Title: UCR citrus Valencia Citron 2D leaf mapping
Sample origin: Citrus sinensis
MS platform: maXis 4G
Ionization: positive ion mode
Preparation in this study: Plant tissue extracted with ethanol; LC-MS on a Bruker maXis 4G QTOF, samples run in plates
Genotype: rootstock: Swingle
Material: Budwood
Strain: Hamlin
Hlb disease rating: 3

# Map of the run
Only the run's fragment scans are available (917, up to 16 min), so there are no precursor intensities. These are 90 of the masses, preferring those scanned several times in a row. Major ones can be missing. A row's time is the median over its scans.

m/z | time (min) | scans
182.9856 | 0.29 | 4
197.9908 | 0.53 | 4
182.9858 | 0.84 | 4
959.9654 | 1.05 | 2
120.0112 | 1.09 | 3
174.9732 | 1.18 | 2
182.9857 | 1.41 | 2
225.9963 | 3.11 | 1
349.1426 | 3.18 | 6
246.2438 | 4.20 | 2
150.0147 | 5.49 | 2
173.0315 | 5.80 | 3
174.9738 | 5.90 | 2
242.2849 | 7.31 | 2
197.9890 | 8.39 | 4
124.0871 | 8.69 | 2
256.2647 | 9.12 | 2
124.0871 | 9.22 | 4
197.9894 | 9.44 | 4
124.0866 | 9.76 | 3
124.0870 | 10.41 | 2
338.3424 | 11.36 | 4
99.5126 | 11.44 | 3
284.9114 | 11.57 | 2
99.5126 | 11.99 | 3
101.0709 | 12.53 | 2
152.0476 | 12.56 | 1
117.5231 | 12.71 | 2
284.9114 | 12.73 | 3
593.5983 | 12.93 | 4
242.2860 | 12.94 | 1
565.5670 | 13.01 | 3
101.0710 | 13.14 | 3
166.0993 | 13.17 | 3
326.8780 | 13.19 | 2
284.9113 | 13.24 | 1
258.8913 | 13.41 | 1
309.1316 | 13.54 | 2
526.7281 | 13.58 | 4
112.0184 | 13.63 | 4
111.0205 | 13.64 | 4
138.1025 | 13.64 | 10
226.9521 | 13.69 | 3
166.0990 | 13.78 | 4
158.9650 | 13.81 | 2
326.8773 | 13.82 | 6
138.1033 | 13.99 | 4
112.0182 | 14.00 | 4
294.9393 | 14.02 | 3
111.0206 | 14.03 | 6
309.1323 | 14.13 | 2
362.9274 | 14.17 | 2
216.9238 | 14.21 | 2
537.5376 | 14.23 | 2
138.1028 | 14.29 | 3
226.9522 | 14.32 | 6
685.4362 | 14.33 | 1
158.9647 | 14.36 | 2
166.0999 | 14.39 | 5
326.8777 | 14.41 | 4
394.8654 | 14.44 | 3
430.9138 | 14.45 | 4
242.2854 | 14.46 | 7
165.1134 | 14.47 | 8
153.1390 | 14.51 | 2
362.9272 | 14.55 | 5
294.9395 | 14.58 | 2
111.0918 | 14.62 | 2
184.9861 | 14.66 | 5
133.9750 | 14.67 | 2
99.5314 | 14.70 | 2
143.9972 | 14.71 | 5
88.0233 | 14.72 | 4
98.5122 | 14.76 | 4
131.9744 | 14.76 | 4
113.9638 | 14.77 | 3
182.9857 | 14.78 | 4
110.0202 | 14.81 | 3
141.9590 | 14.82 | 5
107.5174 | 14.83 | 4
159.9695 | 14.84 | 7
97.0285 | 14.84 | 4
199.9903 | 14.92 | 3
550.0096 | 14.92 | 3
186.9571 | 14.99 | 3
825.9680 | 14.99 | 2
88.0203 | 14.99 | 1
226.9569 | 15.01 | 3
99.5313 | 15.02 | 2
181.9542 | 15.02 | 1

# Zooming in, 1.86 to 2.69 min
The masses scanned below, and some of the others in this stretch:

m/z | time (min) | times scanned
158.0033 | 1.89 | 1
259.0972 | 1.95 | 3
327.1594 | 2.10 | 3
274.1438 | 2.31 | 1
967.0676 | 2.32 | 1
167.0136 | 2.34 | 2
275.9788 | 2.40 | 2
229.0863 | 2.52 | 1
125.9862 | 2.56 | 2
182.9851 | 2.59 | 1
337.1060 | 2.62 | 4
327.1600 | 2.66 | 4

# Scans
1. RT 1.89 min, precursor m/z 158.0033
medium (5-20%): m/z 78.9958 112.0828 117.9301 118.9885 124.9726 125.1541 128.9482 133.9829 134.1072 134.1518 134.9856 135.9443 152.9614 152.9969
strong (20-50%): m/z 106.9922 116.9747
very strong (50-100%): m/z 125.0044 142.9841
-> Likely inorganic or metal-containing ion. A better scan would help confirm this. Estimated probability 0.77.

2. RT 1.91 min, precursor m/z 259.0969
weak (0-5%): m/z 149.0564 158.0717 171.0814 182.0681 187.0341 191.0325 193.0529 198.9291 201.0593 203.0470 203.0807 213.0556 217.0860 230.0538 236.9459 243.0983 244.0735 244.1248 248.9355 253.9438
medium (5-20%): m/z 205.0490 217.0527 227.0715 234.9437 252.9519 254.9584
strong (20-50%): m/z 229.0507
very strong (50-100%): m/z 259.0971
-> Ion formula C15H15O4+; adduct and structure open.

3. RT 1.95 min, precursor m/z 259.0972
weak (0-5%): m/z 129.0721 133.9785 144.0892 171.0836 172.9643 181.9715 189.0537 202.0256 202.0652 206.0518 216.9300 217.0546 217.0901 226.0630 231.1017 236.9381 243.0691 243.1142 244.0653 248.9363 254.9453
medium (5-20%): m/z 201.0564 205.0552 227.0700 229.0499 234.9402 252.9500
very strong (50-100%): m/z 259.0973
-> Best ion formula, uncertain: C15H15O4+.

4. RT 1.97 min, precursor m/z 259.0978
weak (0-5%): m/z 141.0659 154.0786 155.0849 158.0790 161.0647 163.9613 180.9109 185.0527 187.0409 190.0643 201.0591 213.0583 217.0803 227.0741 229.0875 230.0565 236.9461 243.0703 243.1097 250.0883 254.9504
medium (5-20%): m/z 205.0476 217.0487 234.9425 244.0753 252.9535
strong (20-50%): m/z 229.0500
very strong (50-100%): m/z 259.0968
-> Best ion formula, uncertain: C15H15O4+.

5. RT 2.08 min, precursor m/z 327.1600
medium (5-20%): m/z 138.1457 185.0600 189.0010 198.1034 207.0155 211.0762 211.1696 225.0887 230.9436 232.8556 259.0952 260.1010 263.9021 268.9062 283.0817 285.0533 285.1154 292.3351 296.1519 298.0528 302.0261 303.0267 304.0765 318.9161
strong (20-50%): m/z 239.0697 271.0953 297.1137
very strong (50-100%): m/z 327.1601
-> Best ion formula, uncertain: C20H23O4+.

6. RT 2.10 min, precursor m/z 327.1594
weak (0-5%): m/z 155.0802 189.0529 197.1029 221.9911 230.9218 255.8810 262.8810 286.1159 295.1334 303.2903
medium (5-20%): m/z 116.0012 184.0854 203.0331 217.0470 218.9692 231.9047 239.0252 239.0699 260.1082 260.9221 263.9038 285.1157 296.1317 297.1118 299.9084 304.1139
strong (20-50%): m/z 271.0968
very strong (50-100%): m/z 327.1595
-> Best ion formula, uncertain: C20H23O4+.

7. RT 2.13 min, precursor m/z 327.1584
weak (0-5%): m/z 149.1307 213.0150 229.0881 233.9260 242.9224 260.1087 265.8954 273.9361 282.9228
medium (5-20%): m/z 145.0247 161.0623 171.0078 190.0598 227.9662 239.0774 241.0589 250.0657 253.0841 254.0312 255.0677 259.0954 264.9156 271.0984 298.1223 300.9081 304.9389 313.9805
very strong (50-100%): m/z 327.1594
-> Best ion formula, uncertain: C20H23O4+.

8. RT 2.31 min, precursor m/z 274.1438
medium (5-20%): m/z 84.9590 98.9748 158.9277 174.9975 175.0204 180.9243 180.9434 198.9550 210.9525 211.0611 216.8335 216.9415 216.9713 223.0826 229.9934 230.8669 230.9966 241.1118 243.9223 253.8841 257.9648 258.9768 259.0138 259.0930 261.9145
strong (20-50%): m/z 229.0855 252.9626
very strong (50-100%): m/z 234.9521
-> Best ion formula, uncertain: C16H20NO3+. A better scan would help confirm this. Much of the strong signal is not assigned to this ion.

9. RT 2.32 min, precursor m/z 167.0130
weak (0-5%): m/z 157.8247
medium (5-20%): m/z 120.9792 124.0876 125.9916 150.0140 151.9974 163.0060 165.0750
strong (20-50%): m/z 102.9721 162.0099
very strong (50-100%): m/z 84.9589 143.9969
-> Likely inorganic or metal-containing ion. Estimated probability 0.80.

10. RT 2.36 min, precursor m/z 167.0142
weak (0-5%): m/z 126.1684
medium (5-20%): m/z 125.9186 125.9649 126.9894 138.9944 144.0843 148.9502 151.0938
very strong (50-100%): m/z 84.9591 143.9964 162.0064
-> Likely inorganic or metal-containing ion. A better scan would help confirm this. Estimated probability 0.77.

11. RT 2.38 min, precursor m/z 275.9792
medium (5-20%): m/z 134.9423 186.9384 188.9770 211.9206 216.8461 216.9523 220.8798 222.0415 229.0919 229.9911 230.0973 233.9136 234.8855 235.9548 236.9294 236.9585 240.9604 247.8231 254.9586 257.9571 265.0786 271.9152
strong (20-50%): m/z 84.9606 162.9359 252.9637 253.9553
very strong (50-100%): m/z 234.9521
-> Likely inorganic or metal-containing ion. A better scan would help confirm this. Estimated probability 0.69.

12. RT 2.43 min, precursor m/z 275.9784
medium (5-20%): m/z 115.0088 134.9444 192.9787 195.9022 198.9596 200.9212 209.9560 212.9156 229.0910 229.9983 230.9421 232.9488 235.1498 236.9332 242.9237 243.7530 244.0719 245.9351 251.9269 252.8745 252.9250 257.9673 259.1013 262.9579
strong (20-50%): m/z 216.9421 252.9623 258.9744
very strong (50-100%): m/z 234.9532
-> Likely inorganic or metal-containing ion. A better scan would help confirm this. Estimated probability 0.78.

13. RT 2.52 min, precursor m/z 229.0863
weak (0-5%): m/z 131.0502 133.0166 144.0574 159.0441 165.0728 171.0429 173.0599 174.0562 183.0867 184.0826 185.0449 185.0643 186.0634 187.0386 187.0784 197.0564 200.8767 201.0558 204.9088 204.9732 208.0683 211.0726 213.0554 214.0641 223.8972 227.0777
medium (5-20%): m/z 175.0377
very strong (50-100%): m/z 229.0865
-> C14H13O3+; most likely C14H12O3 as [M+H]+. No structure assigned. Estimated probability 0.89.
Chance of each structure for C14H12O3 [M+H]+: Seselin, CC1(C)C=Cc2c(ccc3ccc(=O)oc23)O1 18% | Xanthyletin, CC1(C)C=Cc2cc3ccc(=O)oc3cc2O1 11% | something else 71%
Annotated peaks: m/z 131.0502 C9H7O+ (C5H6O2 lost) | m/z 159.0441 C10H7O2+ (C4H6O lost) | m/z 171.0429 C11H7O2+ (C3H6O lost) | m/z 173.0599 C11H9O2+ (C3H4O lost) | m/z 175.0377 C10H7O3+ (C4H6 lost) | m/z 187.0386 C11H7O3+ (C3H6 lost) | m/z 201.0558 C12H9O3+ (C2H4 lost) | m/z 213.0554 C13H9O3+ (CH4 lost) | m/z 229.0865 precursor

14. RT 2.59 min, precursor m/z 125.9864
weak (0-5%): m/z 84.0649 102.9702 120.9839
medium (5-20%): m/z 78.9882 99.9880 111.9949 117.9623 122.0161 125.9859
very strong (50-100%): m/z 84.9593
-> Likely calcium adduct ion: CaC3H4NO2+. Estimated probability 0.65.

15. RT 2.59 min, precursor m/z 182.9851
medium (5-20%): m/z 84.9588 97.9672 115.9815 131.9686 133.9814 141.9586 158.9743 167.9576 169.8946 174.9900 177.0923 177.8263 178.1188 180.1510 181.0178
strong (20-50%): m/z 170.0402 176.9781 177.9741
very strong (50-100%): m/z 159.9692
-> Likely inorganic or metal-containing ion. A better scan would help confirm this. Estimated probability 0.78.

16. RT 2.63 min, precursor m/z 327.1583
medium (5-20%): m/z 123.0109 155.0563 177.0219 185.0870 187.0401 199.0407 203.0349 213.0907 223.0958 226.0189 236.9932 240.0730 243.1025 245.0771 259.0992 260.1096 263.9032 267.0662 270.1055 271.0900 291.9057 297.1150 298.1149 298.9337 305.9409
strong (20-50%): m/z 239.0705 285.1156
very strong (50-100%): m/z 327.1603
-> Best ion formula, uncertain: C20H23O4+.

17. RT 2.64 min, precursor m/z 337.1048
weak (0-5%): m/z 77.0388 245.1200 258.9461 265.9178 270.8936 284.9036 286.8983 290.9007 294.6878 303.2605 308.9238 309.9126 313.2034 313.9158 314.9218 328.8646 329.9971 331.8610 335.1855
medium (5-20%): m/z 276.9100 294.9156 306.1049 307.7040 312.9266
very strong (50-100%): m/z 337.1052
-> Best ion formula, uncertain: C18H18NaO5+. A better scan would help confirm this.

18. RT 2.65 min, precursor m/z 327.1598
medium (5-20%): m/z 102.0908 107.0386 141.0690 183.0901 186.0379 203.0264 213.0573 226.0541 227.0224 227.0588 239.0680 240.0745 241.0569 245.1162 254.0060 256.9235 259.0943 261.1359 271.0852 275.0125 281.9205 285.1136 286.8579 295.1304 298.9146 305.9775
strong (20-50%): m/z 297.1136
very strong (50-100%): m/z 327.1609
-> C20H23O4+; most likely C20H22O4 as [M+H]+. No structure assigned.

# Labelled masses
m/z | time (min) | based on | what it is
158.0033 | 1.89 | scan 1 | probably an inorganic or metal-containing ion
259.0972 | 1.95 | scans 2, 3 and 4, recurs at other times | probably C15H15O4+ (perhaps background, or a peak's tail)
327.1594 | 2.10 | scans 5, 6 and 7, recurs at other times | tentatively C20H23O4+ (perhaps background, or a peak's tail)
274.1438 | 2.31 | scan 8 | tentatively C16H20NO3+ (the spectrum may be mixed)
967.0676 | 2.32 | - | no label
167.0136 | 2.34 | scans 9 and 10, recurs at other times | probably an inorganic or metal-containing ion (perhaps background, or a peak's tail)
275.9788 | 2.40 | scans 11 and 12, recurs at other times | probably an inorganic or metal-containing ion (perhaps background, or a peak's tail)
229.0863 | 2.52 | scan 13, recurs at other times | probably C14H12O3 [M+H]+ (perhaps background, or a peak's tail)
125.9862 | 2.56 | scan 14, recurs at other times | probably a calcium adduct ion (perhaps background, or a peak's tail)
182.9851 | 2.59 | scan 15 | probably an inorganic or metal-containing ion
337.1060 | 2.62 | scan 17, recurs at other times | tentatively C18H18NaO5+ (perhaps background, or a peak's tail)
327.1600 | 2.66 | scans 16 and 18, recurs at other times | probably C20H22O4 [M+H]+ (perhaps background, or a peak's tail)